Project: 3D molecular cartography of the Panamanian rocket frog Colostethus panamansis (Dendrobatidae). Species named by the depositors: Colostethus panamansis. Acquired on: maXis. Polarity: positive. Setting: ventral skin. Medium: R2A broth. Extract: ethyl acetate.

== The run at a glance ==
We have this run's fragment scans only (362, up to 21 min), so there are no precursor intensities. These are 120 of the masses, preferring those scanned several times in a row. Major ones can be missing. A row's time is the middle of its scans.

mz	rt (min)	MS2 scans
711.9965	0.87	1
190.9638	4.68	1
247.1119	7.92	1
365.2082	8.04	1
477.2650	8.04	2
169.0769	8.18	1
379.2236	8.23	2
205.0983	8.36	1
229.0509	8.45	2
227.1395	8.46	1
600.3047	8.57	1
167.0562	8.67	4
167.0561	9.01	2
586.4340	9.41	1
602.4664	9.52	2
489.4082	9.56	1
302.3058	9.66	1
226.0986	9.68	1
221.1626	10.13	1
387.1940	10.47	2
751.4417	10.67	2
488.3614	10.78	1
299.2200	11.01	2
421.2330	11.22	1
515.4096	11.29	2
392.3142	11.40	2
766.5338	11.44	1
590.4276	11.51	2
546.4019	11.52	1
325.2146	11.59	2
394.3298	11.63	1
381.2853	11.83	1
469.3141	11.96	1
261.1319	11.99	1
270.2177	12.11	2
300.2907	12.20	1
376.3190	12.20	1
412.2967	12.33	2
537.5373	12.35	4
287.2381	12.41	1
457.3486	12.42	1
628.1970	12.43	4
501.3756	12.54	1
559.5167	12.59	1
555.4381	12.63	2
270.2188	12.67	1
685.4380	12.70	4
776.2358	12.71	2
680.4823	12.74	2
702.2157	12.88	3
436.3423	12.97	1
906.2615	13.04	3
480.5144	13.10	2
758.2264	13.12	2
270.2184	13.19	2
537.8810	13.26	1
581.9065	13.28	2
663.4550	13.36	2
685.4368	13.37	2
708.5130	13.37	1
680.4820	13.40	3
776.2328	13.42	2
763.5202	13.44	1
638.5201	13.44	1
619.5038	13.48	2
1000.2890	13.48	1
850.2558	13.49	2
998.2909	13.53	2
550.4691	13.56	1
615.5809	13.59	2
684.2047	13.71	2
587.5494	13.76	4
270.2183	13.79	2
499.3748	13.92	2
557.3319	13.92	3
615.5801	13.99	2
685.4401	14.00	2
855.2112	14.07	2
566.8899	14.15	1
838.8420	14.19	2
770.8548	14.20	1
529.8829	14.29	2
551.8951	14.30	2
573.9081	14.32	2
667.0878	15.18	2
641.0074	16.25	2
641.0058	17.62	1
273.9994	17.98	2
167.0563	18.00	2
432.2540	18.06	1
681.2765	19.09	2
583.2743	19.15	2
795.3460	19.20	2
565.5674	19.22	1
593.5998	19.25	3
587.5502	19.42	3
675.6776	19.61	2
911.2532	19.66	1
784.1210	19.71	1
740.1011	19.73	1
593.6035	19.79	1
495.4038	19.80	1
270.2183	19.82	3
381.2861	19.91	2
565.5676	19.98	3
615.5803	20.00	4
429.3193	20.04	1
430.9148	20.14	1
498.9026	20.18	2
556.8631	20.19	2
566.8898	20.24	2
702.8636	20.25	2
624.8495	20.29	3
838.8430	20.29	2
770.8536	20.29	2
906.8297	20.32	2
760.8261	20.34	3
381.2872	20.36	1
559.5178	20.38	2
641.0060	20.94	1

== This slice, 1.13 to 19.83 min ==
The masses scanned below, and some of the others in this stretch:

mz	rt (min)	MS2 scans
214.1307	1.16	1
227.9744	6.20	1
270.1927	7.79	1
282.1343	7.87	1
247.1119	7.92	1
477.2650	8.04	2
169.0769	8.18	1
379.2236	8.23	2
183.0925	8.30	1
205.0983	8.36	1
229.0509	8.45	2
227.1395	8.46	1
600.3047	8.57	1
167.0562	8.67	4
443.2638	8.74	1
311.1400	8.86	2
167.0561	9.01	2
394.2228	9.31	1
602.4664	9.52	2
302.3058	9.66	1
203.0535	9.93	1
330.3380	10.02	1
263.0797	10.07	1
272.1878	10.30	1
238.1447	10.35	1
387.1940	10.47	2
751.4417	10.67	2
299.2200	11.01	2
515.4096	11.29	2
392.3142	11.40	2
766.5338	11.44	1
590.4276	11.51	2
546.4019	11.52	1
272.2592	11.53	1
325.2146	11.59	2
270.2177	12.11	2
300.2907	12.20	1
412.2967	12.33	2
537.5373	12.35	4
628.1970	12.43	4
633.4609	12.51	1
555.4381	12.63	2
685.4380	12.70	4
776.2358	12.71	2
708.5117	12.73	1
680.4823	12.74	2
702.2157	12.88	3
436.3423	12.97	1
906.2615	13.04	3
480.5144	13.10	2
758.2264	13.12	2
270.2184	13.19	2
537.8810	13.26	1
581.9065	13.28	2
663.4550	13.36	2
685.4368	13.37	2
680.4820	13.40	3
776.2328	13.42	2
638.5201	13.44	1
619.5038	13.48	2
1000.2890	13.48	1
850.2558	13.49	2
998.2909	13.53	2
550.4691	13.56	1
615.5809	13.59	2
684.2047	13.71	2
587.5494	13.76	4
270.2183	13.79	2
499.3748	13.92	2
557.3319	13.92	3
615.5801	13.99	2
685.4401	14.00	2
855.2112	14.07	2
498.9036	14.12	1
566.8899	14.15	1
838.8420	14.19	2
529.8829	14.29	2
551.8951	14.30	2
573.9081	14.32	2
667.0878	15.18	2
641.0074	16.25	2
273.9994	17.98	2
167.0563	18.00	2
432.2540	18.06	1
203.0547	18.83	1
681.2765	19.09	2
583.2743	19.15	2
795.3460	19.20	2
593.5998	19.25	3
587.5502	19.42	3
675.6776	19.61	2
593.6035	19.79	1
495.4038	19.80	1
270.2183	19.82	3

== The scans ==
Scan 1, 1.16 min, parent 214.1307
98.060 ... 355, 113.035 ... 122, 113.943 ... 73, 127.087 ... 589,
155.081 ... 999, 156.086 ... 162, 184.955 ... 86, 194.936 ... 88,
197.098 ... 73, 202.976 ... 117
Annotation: Unknown.

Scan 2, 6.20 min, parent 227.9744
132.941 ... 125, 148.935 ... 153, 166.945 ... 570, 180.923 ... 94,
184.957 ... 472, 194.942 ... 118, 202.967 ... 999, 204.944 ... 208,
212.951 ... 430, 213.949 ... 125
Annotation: Likely inorganic or metal-containing ion. Confidence 0.80.

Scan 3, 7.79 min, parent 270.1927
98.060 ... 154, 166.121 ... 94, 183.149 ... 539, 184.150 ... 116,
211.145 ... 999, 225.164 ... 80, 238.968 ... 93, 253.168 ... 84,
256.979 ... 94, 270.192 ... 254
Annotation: Likely formula C12H23N5O2 ([M+H]+, ion C12H24N5O2+). Confidence 0.92. Class: Carboxylic acids and derivatives.
Chance of each structure for C12H23N5O2 [M+H]+:
0.36 cyclo(L-Leu-Arg), CC(C)CC1NC(=O)C(CCCNC(=N)N)NC1=O
0.08 CCC(C)C1NC(=O)C(CCCNC(=N)N)NC1=O (in silico)
0.56 other
Peak assignments:
270.192: precursor
253.168: C12H21N4O2+ (NH3 lost)
211.145: C11H19N2O2+ (CH5N3 lost)
183.149: C10H19N2O+ (C2H5N3O lost)
98.060: C5H8NO+

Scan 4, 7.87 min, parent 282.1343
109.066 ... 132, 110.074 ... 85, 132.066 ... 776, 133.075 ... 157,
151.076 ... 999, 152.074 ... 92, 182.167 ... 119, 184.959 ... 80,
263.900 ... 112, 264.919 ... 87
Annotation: Ion formula probably C14H20NO5+. Confidence 0.58.
Peak assignments:
151.076: C9H11O2+
132.066: C5H10NO3+
109.066: C7H9O+

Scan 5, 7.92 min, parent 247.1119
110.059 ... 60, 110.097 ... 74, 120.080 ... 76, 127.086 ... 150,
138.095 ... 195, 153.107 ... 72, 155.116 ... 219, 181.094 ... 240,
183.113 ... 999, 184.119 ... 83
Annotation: Likely formula C10H18N2O3S ([M+H]+, ion C10H19N2O3S+). Confidence 0.92. Class: Carboxylic acids and derivatives.
Peak assignments:
183.113: C9H15N2O2+ (CH4OS lost)
127.086: C6H11N2O+
120.080: C8H10N+
110.097: C7H12N+
110.059: C6H8NO+

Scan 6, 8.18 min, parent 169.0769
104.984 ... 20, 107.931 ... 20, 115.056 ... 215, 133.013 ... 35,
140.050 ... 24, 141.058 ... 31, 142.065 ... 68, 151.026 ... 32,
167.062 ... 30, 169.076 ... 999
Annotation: [M+H]+ of C11H8N2; best candidate, uncertain: Norharman, c1ccc2c(c1)[nH]c1cnccc12. Confidence 0.54. Class: Indoles and derivatives. A better scan would help confirm this.
Chance of each structure for C11H8N2 [M+H]+:
0.54 Norharman, c1ccc2c(c1)[nH]c1cnccc12
0.04 5-Carboline, c1ccc2c(c1)[nH]c1ccncc12
0.42 other
Peak assignments:
169.076: precursor
142.065: C10H8N+ (HCN lost)
140.050: C10H6N+ (CH3N lost)
115.056: C9H7+ (C2H2N2 lost)

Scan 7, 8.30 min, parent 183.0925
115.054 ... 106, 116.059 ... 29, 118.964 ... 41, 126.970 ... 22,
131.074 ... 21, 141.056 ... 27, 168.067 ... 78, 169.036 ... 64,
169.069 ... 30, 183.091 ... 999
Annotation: Likely formula C12H10N2 ([M+H]+, ion C12H11N2+).

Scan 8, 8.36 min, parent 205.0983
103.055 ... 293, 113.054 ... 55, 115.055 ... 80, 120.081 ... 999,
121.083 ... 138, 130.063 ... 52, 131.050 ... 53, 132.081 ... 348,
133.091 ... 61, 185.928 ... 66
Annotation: Likely formula C11H12N2O2 ([M+H]+, ion C11H13N2O2+). Confidence 0.90. Class: Carboxylic acids and derivatives.
Chance of each structure for C11H12N2O2 [M+H]+:
0.16 O=C1CNC(=O)C(Cc2ccccc2)N1
0.04 3-[(1S)-1-amino-2-phenylethyl]-4H-1,2-oxazol-5-one, NC(Cc1ccccc1)C1=NOC(=O)C1
0.80 other
Peak assignments:
132.081: C9H10N+ (C2H3NO2 lost)
131.050: C9H7O+ (C2H6N2O lost)
120.081: C8H10N+ (C3H3NO2 lost)
115.055: C9H7+ (C2H6N2O2 lost)
103.055: C8H7+

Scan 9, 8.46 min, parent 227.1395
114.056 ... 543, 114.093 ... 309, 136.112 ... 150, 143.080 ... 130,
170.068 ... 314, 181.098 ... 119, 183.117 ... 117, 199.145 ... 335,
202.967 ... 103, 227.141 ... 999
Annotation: Likely formula C11H18N2O3 ([M+H]+, ion C11H19N2O3+). Confidence 0.73.
Chance of each structure for C11H18N2O3 [M+H]+:
0.19 cyclo(L-Leu-L-4-Hyp), CC(C)CC1NC(=O)C2CC(O)CN2C1=O
0.04 CCC(C)C1NC(=O)C2CC(O)CN2C1=O
0.77 other
Peak assignments:
227.141: precursor
199.145: C10H19N2O2+ (CO lost)
181.098: C9H13N2O2+ (C2H6O lost)
136.112: C9H14N+ (C2H5NO3 lost)
114.093: C6H12NO+
114.056: C5H8NO2+

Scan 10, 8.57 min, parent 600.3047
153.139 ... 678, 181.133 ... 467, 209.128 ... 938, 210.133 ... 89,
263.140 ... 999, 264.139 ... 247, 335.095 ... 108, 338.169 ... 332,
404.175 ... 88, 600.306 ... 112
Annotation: Likely formula C30H41N5O8 ([M+H]+, ion C30H42N5O8+). Confidence 0.78.
Peak assignments:
600.306: precursor
264.139: C18H18NO+
263.140: C14H19N2O3+
209.128: C11H17N2O2+
181.133: C10H17N2O+
153.139: C9H17N2+

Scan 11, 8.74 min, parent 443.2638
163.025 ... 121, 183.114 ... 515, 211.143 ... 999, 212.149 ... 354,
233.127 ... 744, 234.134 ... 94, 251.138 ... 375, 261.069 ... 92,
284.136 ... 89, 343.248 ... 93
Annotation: Ion formula probably C22H36N4NaO4+. A better scan would help confirm this. Confidence 0.80.
Peak assignments:
284.136: C14H19N3NaO2+

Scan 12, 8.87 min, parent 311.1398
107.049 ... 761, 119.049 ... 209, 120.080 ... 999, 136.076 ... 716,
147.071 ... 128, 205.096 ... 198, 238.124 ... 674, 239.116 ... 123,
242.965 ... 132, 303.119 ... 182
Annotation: Ion formula probably C18H19N2O3+. Confidence 0.63.
Chance of each structure for C18H18N2O3 [M+H]+:
0.19 cyclo(L-Tyr-Phe), O=C1NC(Cc2ccc(O)cc2)C(=O)NC1Cc1ccccc1
0.81 other
Peak assignments:
239.116: C15H15N2O+ (C3H4O2 lost)
238.124: C16H16NO+ (C2H3NO2 lost)
205.096: C11H13N2O2+
136.076: C8H10NO+
120.080: C8H10N+
119.049: C8H7O+
107.049: C7H7O+

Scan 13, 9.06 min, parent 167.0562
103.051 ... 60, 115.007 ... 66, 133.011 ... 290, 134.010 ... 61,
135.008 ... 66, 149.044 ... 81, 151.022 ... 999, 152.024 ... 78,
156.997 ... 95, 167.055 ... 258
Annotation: Likely formula C5H10O6 ([M+H]+, ion C5H11O6+). A better scan would help confirm this. Confidence 0.74.
Peak assignments:
167.055: precursor
151.022: C4H7O6+ (CH4 lost)
149.044: C5H9O5+ (H2O lost)

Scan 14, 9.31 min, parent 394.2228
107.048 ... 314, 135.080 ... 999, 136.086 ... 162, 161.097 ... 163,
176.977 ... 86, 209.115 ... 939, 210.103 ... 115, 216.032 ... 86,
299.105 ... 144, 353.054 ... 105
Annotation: Likely Bisphenol A bis(2,3-dihydroxypropyl) ether, CC(C)(c1ccc(OCC(O)CO)cc1)c1ccc(OCC(O)CO)cc1 (C21H28O6, [M+NH4]+). Confidence 0.83. Class: Benzene and substituted derivatives.
Chance of each structure for C21H28O6 [M+NH4]+:
0.83 Bisphenol A bis(2,3-dihydroxypropyl) ether, CC(C)(c1ccc(OCC(O)CO)cc1)c1ccc(OCC(O)CO)cc1
0.07 CC(C)(c1ccc(OCCOCO)cc1)c1ccc(OCCOCO)cc1
0.10 other
Peak assignments:
161.097: C11H13O+
135.080: C9H11O+
107.048: C7H7O+

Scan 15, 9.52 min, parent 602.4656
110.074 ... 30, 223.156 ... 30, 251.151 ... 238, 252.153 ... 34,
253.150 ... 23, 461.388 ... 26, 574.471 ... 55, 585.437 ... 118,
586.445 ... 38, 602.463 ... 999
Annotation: Losses from the precursor: NH3 to 585.437, CO to 574.471. Formula candidates: C33H64NO8+ 0.45.

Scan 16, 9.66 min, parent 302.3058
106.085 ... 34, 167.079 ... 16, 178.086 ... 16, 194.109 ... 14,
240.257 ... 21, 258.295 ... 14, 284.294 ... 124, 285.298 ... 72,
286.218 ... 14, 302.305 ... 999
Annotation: The ion is C18H40NO2+.

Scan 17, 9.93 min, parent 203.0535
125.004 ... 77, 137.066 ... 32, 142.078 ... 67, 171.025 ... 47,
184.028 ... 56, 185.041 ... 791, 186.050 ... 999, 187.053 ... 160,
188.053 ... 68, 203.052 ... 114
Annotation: [M+H]+ of C12H10OS; best candidate, uncertain: Diphenylsulfoxide, [O-][S+](c1ccccc1)c1ccccc1. Confidence 0.67. Class: Benzene and substituted derivatives.
Chance of each structure for C12H10OS [M+H]+:
0.67 Diphenylsulfoxide, [O-][S+](c1ccccc1)c1ccccc1
0.33 other
Peak assignments:
203.052: precursor
185.041: C12H9S+ (H2O lost)
171.025: C11H7S+ (CH4O lost)
125.004: C6H5OS+ (C6H6 lost)

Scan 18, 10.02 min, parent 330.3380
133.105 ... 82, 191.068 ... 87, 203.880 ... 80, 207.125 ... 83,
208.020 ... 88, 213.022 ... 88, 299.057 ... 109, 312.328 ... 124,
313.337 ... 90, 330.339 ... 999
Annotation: Ion formula probably C20H44NO2+.

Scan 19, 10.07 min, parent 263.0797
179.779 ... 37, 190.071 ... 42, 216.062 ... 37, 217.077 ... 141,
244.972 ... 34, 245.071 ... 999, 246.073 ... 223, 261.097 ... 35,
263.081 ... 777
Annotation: Losses from the precursor: H2O to 245.071. Formula candidates: C16H11N2O2+ 0.55. Top candidate: [M+H]+ of C16H10N2O2. If C16H11N2O2+: fragments: 245.071 C16H9N2O+, 217.077 C15H9N2+.

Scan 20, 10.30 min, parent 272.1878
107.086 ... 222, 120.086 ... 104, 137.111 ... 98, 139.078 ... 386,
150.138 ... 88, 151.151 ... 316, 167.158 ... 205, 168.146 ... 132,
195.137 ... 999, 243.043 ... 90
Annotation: Ion formula probably C14H26NO4+. Confidence 0.58.
Peak assignments:
195.137: C12H19O2+ (C2H7NO2 lost)
107.086: C8H11+

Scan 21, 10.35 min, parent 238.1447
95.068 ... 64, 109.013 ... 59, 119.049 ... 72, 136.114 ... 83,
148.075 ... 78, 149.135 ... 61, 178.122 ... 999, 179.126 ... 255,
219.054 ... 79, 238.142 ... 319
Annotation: Likely formula C13H19NO3 ([M+H]+, ion C13H20NO3+). Confidence 0.81.
Chance of each structure for C13H19NO3 [M+H]+:
0.17 methyl (2S)-2-amino-3-(4-propoxyphenyl)propanoate, CCCOc1ccc(CC(N)C(=O)OC)cc1
0.83 other
Peak assignments:
238.142: precursor
178.122: C11H16NO+ (C2H4O2 lost)
148.075: C9H10NO+ (C4H10O2 lost)
136.114: C9H14N+
119.049: C8H7O+

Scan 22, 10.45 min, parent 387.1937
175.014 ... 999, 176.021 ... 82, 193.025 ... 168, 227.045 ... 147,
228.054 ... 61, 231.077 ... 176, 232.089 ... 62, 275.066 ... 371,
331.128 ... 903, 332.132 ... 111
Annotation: Ion formula probably C19H32O6P+. Confidence 0.66.
Chance of each structure for C19H31O6P [M+H]+:
0.18 CC(C)(C)c1ccc(OP2(=O)OCC(CO)(CO)CO2)c(C(C)(C)C)c1 (in silico)
0.82 other
Peak assignments:
331.128: C15H24O6P+ (C4H8 lost)
275.066: C11H16O6P+
231.077: C10H16O4P+
227.045: C10H12O4P+
193.025: C6H10O5P+
175.014: C6H8O4P+

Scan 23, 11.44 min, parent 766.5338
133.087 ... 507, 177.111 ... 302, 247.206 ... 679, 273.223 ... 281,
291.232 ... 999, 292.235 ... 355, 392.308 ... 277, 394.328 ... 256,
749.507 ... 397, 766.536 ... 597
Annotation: Ion formula probably C39H76NO13+. Confidence 0.62.
Peak assignments:
766.536: precursor
749.507: C39H73O13+ (NH3 lost)
394.328: C24H44NO3+
291.232: C19H31O2+
273.223: C19H29O+
247.206: C17H27O+
177.111: C8H17O4+
133.087: C6H13O3+

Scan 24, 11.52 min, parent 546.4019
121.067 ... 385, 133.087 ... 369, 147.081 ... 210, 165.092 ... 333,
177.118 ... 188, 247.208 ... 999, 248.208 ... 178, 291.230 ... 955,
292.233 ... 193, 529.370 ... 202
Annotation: [M+NH4]+ of C29H52O8; a weak lead is CCCCCCCCCc1ccc(OCCOCCOCCOCCOCCOCCOCCO)cc1 or something close to it. Confidence 0.50.
Chance of each structure for C29H52O8 [M+NH4]+:
0.21 CCCCCCCCCc1ccc(OCCOCCOCCOCCOCCOCCOCCO)cc1
0.17 CCCCCCC(C)(C)c1ccc(OCCOCCOCCOCCOCCOCCOCCO)cc1
0.62 other
Peak assignments:
529.370: C29H53O8+ (NH3 lost)
291.230: C19H31O2+
247.208: C17H27O+
165.092: C10H13O2+
147.081: C10H11O+

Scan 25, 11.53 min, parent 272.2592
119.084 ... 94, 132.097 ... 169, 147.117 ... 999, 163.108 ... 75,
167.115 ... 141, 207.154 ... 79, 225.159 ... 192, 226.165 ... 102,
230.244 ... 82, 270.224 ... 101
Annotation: Ion formula probably C16H34NO2+. Confidence 0.75.
Peak assignments:
147.117: C11H15+
119.084: C9H11+

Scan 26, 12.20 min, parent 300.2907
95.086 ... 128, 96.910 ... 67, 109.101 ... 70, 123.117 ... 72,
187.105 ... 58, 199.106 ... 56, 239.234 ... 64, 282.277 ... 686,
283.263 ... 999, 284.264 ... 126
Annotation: [M+H]+ of C18H37NO2; a weak lead is Palmitoylethanolamide, CCCCCCCCCCCCCCCC(=O)NCCO or something close to it. Confidence 0.69. Class: Organonitrogen compounds.
Peak assignments:
283.263: C18H35O2+ (NH3 lost)
282.277: C18H36NO+ (H2O lost)
239.234: C16H31O+ (C2H7NO lost)
123.117: C9H15+
109.101: C8H13+
95.086: C7H11+

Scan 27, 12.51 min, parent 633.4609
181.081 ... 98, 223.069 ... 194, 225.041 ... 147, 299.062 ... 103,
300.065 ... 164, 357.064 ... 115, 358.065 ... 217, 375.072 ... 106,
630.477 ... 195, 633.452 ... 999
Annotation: Ion formula probably C32H66NaO10+. This ion alone may not settle the call.

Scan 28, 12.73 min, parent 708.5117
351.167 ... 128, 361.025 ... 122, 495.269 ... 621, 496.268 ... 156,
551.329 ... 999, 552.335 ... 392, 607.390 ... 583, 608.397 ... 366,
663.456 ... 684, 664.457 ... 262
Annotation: Losses from the precursor: C2H7N to 663.456. Formula candidates: C37H75NO9P+ 0.11.

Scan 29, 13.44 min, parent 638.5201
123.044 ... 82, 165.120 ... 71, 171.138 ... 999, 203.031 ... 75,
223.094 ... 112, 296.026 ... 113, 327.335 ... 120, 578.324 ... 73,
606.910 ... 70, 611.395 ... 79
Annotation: Ion formula probably C34H72NO9+. Confidence 0.60.
Peak assignments:
171.138: C10H19O2+
123.044: C7H7O2+

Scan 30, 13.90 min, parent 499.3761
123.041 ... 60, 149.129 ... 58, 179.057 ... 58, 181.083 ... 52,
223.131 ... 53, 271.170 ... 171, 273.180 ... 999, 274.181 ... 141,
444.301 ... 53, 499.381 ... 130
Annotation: Formula candidates: C27H51N2O6+ 0.16.

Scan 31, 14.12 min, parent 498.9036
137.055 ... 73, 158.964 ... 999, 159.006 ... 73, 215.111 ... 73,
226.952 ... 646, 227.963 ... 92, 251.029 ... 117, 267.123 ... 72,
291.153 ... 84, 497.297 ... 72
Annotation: Likely salt cluster ion. A better scan would help confirm this. Confidence 0.69.

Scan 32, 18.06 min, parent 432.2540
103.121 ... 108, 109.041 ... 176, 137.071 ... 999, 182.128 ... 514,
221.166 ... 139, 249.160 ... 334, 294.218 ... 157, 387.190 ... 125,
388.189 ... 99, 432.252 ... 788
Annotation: Fragments with one fitting formula: 103.121 C5H15N2+. Formula candidates: C20H38N3O5S+ 0.11.

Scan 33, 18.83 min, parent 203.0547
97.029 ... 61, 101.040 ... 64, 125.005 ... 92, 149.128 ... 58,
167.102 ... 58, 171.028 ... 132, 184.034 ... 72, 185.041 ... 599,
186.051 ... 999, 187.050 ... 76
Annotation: Likely Diphenylsulfoxide, [O-][S+](c1ccccc1)c1ccccc1 (C12H10OS, [M+H]+). Confidence 0.71. Class: Benzene and substituted derivatives. A better scan would help confirm this.
Chance of each structure for C12H10OS [M+H]+:
0.71 Diphenylsulfoxide, [O-][S+](c1ccccc1)c1ccccc1
0.29 other
Peak assignments:
185.041: C12H9S+ (H2O lost)
171.028: C11H7S+ (CH4O lost)
125.005: C6H5OS+ from *[S+]([O-])c1ccccc1
101.040: C8H5+

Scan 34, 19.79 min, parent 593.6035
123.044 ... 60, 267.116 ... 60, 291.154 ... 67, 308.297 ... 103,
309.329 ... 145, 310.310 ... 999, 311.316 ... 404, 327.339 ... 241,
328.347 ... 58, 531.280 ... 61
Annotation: Ion formula probably C38H77N2O2+. A better scan would help confirm this. Confidence 0.67.
Chance of each structure for C38H76N2O2 [M+H]+:
0.46 CCCCCCCCCCCCCCCCCC(=O)NCCNC(=O)CCCCCCCCCCCCCCCCC
0.54 other
Peak assignments:
327.339: C20H43N2O+
310.310: C20H40NO+
309.329: C20H41N2+
308.297: C20H38NO+
123.044: C7H7O2+

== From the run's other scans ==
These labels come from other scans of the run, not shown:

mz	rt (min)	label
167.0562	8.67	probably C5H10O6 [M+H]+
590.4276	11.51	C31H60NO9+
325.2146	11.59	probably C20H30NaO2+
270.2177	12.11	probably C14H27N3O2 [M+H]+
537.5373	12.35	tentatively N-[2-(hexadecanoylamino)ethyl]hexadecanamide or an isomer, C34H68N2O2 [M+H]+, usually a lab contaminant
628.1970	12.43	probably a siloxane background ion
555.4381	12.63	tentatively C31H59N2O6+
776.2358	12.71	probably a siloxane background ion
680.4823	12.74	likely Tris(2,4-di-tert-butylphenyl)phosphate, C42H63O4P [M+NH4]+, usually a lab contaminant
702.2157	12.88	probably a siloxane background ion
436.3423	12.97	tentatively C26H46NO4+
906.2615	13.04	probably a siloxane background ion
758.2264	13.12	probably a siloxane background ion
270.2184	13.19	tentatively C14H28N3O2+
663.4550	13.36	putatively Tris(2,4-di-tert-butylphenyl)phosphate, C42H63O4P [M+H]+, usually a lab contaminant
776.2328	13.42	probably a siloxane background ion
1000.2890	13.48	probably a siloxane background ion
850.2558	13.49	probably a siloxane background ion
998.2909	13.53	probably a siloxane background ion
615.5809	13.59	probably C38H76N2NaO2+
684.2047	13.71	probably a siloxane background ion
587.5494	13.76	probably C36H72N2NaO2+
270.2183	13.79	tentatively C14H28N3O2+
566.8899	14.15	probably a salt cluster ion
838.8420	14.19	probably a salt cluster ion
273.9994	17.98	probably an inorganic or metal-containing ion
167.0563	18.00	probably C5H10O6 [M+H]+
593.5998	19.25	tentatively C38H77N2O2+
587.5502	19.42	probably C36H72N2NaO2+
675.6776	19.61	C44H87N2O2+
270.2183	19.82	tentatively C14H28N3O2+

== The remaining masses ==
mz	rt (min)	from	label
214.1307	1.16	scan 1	unknown
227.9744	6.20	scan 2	probably an inorganic or metal-containing ion
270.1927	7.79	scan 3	probably C12H23N5O2 [M+H]+
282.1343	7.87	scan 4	tentatively C14H20NO5+
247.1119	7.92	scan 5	probably C10H18N2O3S [M+H]+
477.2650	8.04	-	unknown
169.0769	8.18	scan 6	tentatively Norharman, C11H8N2 [M+H]+
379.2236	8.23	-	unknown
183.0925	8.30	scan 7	probably C12H10N2 [M+H]+
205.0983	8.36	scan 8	probably C11H12N2O2 [M+H]+
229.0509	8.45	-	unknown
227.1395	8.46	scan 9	probably C11H18N2O3 [M+H]+
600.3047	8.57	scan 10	probably C30H41N5O8 [M+H]+
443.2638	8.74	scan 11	tentatively C22H36N4NaO4+
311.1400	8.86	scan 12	tentatively C18H19N2O3+
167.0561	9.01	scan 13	probably C5H10O6 [M+H]+
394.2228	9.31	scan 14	likely Bisphenol A bis(2,3-dihydroxypropyl) ether, C21H28O6 [M+NH4]+, usually a lab contaminant
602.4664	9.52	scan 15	unknown
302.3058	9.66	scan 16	probably C18H40NO2+
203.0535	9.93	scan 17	tentatively Diphenylsulfoxide, C12H10OS [M+H]+, usually a lab contaminant
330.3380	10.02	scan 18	tentatively C20H44NO2+
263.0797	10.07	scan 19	unknown
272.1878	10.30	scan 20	tentatively C14H26NO4+
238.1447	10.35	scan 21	probably C13H19NO3 [M+H]+
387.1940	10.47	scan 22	tentatively C19H32O6P+
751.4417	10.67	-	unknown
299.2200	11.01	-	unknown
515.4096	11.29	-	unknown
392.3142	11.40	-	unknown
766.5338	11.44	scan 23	tentatively C39H76NO13+
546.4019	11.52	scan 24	tentatively CCCCCCCCCc1ccc(OCCOCCOCCOCCOCCOCCOCCO)cc1 or an isomer, C29H52O8 [M+NH4]+, usually a lab contaminant
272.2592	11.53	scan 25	tentatively C16H34NO2+
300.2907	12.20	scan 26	tentatively Palmitoylethanolamide or an isomer, C18H37NO2 [M+H]+
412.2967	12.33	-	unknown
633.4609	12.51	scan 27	tentatively C32H66NaO10+
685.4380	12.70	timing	probably [M+Na]+ of the molecule that gives 680.4823 (likely Tris(2,4-di-tert-butylphenyl)phosphate), usually a lab contaminant
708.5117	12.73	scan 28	unknown
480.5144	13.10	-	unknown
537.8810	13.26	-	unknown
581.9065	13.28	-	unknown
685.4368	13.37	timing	probably [M+Na]+ of the molecule that gives 663.4550 (putatively Tris(2,4-di-tert-butylphenyl)phosphate), usually a lab contaminant
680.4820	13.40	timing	probably [M+NH4]+ of the molecule that gives 663.4550 (putatively Tris(2,4-di-tert-butylphenyl)phosphate), usually a lab contaminant
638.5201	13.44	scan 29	tentatively C34H72NO9+
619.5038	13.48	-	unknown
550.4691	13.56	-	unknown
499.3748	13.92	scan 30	unknown
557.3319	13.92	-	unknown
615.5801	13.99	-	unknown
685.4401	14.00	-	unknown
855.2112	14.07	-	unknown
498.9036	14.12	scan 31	probably a salt cluster ion
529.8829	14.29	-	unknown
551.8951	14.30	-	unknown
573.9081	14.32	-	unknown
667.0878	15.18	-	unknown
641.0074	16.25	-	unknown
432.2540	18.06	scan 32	unknown
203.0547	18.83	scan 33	likely Diphenylsulfoxide, C12H10OS [M+H]+, usually a lab contaminant
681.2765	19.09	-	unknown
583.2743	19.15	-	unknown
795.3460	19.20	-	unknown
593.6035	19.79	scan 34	tentatively C38H77N2O2+
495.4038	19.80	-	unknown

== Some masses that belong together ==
- At 12.74 min, 2 masses probably come from one molecule, likely Tris(2,4-di-tert-butylphenyl)phosphate (C42H63O4P), usually a lab contaminant: 680.4823 [M+NH4]+ and 685.4380 [M+Na]+.
- At 13.36 min, 3 masses probably come from one molecule, putatively Tris(2,4-di-tert-butylphenyl)phosphate (C42H63O4P), usually a lab contaminant: 663.4550 [M+H]+, 685.4368 [M+Na]+ and 680.4820 [M+NH4]+.